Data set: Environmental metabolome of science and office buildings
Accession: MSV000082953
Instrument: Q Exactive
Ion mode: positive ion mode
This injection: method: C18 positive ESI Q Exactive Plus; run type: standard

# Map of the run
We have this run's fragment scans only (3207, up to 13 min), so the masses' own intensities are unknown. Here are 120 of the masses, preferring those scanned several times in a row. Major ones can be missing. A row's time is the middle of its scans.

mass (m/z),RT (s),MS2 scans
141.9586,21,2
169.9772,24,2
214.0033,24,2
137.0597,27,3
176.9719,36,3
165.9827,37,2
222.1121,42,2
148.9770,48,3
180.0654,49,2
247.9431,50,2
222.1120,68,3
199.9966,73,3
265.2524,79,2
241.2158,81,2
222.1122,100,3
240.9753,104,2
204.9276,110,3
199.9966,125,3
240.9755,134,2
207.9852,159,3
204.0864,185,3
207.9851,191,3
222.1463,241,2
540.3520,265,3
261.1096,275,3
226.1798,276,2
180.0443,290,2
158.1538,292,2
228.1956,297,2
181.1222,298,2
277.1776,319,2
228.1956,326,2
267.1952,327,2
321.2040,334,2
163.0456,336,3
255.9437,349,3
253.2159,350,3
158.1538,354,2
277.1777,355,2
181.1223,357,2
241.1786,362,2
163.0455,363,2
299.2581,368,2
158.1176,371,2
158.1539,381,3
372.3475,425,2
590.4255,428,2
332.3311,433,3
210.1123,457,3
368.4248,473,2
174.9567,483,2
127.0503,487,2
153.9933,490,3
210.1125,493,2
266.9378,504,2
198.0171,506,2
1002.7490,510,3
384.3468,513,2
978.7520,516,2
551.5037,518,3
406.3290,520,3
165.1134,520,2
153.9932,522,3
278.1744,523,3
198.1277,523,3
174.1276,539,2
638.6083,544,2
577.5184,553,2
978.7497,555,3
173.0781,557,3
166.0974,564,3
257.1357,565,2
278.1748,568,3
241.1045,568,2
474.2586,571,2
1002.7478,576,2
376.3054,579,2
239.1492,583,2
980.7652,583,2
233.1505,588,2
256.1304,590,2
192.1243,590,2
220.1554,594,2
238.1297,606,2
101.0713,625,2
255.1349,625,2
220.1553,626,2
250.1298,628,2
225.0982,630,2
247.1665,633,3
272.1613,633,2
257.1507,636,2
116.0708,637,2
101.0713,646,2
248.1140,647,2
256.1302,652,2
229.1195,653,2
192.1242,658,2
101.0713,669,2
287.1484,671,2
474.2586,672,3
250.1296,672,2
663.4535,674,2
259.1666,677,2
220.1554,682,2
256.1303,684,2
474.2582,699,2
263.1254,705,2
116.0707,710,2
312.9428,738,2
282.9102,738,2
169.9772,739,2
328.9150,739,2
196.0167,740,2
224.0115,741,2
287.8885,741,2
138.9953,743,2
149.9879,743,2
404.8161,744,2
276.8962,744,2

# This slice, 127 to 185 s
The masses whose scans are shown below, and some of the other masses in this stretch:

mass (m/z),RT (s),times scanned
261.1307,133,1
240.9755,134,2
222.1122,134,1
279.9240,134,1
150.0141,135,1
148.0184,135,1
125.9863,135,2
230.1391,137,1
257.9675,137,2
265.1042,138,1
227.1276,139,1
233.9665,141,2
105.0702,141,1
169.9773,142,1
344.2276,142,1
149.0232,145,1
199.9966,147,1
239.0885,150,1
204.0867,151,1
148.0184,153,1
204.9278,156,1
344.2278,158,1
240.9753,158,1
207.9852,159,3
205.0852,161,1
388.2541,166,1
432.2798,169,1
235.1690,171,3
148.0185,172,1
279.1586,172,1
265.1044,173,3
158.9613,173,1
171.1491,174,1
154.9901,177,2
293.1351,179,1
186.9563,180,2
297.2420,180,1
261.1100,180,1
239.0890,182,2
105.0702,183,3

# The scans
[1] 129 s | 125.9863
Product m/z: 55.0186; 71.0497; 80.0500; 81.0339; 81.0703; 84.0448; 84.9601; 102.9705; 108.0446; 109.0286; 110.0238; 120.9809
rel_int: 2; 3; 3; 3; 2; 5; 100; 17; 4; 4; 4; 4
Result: Likely calcium adduct ion: CaC3H4NO2+.

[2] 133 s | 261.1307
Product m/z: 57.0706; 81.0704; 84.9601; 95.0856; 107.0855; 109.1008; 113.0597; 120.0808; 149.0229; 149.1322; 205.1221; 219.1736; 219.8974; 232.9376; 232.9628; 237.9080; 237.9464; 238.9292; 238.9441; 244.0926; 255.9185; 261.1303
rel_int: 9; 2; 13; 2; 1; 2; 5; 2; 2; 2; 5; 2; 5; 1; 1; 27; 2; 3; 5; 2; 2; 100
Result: Best ion formula, uncertain: C10H22NaO6+. This ion alone may not settle the call.

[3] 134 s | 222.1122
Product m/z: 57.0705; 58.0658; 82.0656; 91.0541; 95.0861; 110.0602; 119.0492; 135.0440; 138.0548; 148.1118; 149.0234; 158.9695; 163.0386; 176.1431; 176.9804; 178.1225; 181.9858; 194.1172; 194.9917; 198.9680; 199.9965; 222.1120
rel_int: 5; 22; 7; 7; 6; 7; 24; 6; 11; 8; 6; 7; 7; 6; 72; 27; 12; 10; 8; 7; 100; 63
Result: Best ion formula, uncertain: C12H16NO3+. The call may need more than this one scan. Some main peaks are unassigned, so the spectrum may be mixed.

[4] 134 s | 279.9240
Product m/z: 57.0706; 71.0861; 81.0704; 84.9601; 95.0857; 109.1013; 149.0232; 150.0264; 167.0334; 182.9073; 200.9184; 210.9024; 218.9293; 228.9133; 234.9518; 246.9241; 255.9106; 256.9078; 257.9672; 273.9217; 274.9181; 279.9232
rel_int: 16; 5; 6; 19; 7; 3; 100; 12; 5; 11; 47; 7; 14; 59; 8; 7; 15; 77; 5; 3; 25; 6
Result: Likely inorganic or metal-containing ion.

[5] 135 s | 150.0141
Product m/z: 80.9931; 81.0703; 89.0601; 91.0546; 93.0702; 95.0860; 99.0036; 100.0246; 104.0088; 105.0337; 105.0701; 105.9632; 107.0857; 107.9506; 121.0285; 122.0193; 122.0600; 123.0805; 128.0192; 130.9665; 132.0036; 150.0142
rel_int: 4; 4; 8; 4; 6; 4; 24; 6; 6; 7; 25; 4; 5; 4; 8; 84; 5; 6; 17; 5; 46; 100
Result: Neutral losses: H2O to 132.0036, CO to 122.0193. No formula scored well. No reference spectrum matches.

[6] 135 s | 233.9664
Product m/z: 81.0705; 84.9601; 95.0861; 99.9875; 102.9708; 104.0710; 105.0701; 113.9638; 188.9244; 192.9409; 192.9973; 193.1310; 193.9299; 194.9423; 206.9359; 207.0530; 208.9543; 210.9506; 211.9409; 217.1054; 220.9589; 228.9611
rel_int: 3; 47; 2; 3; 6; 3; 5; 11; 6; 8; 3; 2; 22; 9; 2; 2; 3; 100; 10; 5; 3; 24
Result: Likely inorganic or metal-containing ion.

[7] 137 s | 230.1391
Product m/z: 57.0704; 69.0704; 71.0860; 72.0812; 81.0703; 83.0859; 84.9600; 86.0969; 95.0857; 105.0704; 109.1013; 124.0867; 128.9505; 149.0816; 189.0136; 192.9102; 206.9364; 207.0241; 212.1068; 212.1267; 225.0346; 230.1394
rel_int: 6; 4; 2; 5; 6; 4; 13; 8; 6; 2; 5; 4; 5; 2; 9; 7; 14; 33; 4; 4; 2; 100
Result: Ion formula C11H20NO4+; adduct and structure open. This scan alone may not settle the call.

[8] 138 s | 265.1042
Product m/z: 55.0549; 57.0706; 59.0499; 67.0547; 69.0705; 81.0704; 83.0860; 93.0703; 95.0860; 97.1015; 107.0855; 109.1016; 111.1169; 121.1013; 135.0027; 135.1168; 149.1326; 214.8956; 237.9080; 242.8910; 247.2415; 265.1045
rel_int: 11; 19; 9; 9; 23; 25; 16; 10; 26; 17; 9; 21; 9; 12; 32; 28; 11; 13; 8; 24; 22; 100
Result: By mass alone: 135.1168 C10H15+, 121.1013 C9H13+, 111.1169 C8H15+, 109.1016 C8H13+, 107.0855 C8H11+, 97.1015 C7H13+, 95.0860 C7H11+, 93.0703 C7H9+, 83.0860 C6H11+, 81.0704 C6H9+, 69.0705 C5H9+, 67.0547 C5H7+, 55.0549 C4H7+. No formula scored well. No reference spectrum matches.

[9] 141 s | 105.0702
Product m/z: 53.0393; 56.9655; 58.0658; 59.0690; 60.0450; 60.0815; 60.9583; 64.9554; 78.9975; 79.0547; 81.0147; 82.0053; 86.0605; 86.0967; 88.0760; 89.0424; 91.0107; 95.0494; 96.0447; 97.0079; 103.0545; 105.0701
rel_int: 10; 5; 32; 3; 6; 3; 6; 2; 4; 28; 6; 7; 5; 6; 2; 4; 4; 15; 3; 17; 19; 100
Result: By mass alone: 103.0545 C8H7+, 79.0547 C6H7+. No formula scored well. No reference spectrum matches.

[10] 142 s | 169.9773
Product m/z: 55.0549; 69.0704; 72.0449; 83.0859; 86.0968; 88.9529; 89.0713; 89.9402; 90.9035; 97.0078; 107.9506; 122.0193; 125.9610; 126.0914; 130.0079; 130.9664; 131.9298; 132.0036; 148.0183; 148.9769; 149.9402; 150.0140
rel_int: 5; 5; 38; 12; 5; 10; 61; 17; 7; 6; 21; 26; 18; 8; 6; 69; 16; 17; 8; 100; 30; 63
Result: Likely inorganic or metal-containing ion.

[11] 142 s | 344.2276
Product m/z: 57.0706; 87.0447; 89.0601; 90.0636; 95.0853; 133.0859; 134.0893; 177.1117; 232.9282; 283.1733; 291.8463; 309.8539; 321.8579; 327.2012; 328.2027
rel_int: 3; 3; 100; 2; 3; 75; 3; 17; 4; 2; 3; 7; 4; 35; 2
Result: Best structure, with high confidence: heptaethylene glycol, OCCOCCOCCOCCOCCOCCOCCO (C14H30O8, [M+NH4]+). Class: Organooxygen compounds.
Annotated peaks:
- 89.0601: C4H9O2+
- 133.0859: C6H13O3+
- 177.1117: C8H17O4+
- 327.2012: C14H31O8+ (NH3 lost)
Structure candidates for C14H30O8 [M+NH4]+, most likely first:
- heptaethylene glycol, OCCOCCOCCOCCOCCOCCOCCO 95%
- other 5%

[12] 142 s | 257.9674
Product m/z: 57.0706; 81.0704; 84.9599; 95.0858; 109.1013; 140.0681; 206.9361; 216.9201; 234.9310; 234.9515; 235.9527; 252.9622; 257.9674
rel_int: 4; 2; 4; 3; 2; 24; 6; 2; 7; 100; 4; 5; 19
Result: Likely inorganic or metal-containing ion.

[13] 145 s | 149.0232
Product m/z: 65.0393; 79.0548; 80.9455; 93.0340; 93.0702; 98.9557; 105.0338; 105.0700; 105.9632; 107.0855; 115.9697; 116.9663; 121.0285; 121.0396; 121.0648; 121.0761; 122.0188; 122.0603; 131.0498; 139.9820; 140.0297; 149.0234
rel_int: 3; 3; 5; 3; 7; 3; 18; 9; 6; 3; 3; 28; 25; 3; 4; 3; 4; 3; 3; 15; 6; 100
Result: Ion formula C8H5O3+; adduct and structure open. Possibly formed in the source.

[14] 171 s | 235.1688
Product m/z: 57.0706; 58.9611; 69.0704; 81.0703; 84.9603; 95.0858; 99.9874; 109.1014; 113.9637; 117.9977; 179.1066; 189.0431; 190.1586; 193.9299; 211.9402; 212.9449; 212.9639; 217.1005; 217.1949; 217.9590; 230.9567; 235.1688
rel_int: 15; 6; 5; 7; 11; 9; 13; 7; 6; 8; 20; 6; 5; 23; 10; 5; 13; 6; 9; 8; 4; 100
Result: Best ion formula, uncertain: C15H23O2+.

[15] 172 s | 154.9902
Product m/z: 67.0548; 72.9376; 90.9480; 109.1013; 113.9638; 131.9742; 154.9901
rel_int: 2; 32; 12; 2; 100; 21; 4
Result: Likely inorganic or metal-containing ion.

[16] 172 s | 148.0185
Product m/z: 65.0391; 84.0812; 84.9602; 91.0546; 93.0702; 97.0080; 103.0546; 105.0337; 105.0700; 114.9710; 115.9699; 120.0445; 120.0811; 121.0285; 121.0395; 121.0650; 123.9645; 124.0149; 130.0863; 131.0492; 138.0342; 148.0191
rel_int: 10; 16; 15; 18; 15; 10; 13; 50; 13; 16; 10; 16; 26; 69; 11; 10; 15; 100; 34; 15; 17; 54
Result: Best ion formula, uncertain: C11H2N+. Possibly formed in the source.

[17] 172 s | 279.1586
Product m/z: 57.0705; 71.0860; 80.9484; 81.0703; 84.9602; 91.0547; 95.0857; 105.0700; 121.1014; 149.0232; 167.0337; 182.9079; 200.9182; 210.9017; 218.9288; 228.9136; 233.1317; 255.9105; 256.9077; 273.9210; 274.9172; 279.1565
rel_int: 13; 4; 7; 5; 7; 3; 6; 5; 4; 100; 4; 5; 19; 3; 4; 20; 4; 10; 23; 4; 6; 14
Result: Ion C16H23O4+, likely [M+H]+ of C16H22O4; structure open. Class: Benzene and substituted derivatives.
Annotated peaks:
- 57.0705: C4H9+
- 71.0860: C5H11+
- 81.0703: C6H9+
- 95.0857: C7H11+
- 105.0700: C8H9+
- 149.0232: C8H5O3+
- 279.1565: precursor
Structure candidates for C16H22O4 [M+H]+, most likely first:
- Dibutyl phthalate, CCCCOC(=O)c1ccccc1C(=O)OCCCC 8%
- MEHP, CCCCC(CC)COC(=O)c1ccccc1C(=O)O 8%
- Diisobutyl phthalate, CC(C)COC(=O)c1ccccc1C(=O)OCC(C)C 4%
- Octyl hydrogen phthalate, CCCCCCCCOC(=O)c1ccccc1C(=O)O 3%
- other 77%

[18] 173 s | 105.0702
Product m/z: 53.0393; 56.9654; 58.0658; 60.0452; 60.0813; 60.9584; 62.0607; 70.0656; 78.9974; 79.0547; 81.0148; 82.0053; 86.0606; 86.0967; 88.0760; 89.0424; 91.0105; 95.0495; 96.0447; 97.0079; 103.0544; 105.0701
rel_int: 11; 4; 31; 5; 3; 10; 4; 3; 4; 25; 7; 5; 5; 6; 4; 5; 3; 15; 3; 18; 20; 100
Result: By mass alone: 103.0544 C8H7+, 79.0547 C6H7+. No formula scored well. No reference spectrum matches.

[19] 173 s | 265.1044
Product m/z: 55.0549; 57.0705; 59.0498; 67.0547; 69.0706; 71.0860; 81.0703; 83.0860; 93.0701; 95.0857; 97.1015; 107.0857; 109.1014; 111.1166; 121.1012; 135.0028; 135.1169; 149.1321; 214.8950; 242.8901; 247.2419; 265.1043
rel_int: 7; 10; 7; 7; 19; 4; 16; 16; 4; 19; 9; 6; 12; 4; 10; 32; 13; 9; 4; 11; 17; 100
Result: Ion formula C12H18NaO5+; adduct and structure open. This ion alone may not settle the call.
Annotated peaks:
- 55.0549: C4H7+
- 57.0705: C4H9+
- 59.0498: C3H7O+
- 67.0547: C5H7+
- 69.0706: C5H9+
- 71.0860: C5H11+
- 81.0703: C6H9+
- 83.0860: C6H11+
- 93.0701: C7H9+
- 95.0857: C7H11+
- 97.1015: C7H13+
- 107.0857: C8H11+
- 109.1014: C8H13+
- 111.1166: C8H15+
- 121.1012: C9H13+
- 135.1169: C10H15+
- 265.1043: precursor

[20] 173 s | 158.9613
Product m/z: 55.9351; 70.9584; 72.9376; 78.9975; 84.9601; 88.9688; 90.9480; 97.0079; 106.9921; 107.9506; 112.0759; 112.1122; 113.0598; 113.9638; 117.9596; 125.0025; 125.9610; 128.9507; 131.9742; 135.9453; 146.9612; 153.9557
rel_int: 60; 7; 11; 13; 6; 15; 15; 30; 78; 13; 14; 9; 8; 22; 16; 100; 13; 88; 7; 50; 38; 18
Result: Likely iron adduct ion: FeC3H5NO3+.

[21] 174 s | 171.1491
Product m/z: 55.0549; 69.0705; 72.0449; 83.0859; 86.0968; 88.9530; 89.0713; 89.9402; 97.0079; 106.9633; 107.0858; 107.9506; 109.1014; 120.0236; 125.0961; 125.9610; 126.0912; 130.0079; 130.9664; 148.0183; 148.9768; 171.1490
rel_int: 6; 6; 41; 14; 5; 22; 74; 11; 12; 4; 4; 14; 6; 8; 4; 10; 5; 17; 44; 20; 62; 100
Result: [M+H]+ of C9H18N2O; best candidate, uncertain: 3-Cyclohexyl-1,1-dimethylurea, CN(C)C(=O)NC1CCCCC1.

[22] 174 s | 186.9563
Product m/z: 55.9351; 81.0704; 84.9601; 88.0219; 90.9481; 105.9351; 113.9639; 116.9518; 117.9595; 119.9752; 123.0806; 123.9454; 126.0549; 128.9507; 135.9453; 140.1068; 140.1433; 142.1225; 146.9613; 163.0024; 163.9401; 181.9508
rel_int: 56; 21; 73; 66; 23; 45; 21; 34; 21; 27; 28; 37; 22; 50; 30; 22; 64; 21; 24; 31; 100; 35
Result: Likely inorganic or metal-containing ion. This scan alone may not settle the call.

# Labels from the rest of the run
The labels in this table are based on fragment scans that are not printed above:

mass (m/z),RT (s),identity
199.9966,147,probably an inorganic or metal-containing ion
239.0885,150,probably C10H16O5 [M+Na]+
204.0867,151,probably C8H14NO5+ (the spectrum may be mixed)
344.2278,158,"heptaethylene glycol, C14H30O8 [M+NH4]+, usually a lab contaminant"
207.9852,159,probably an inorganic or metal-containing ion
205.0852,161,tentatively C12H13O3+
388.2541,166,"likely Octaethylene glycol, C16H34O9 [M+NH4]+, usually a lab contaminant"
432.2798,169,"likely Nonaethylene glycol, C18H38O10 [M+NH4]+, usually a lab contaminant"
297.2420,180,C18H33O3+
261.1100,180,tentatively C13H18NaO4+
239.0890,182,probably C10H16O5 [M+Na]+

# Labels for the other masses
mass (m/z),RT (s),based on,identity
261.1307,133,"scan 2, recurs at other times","tentatively C10H22NaO6+ (perhaps background, or a peak's tail)"
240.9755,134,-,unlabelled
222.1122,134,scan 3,tentatively C12H16NO3+ (the spectrum may be mixed)
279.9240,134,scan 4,probably an inorganic or metal-containing ion
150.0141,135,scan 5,unlabelled
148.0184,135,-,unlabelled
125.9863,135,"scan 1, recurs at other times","probably a calcium adduct ion (perhaps background, or a peak's tail)"
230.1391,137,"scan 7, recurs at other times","probably C11H20NO4+ (perhaps background, or a peak's tail)"
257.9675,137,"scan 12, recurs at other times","probably an inorganic or metal-containing ion (perhaps background, or a peak's tail)"
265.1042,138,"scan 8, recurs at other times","unlabelled (perhaps background, or a peak's tail)"
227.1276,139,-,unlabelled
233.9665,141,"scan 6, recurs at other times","probably an inorganic or metal-containing ion (perhaps background, or a peak's tail)"
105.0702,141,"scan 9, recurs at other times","unlabelled (perhaps background, or a peak's tail)"
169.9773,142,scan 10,probably an inorganic or metal-containing ion
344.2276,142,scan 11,"heptaethylene glycol, C14H30O8 [M+NH4]+, usually a lab contaminant"
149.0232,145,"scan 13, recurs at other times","probably C8H5O3+ (perhaps background, or a peak's tail)"
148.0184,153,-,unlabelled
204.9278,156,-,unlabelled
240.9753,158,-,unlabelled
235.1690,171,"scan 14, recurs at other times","tentatively C15H23O2+ (perhaps background, or a peak's tail)"
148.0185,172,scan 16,tentatively C11H2N+
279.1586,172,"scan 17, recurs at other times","probably C16H22O4 [M+H]+ (perhaps background, or a peak's tail)"
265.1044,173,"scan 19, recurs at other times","probably C12H18NaO5+ (perhaps background, or a peak's tail)"
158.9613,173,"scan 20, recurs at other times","probably an iron adduct ion (perhaps background, or a peak's tail)"
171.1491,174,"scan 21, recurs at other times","tentatively 3-Cyclohexyl-1,1-dimethylurea, C9H18N2O [M+H]+ (perhaps background, or a peak's tail)"
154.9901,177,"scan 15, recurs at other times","probably an inorganic or metal-containing ion (perhaps background, or a peak's tail)"
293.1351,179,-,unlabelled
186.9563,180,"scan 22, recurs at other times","probably an inorganic or metal-containing ion (perhaps background, or a peak's tail)"
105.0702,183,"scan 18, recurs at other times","unlabelled (perhaps background, or a peak's tail)"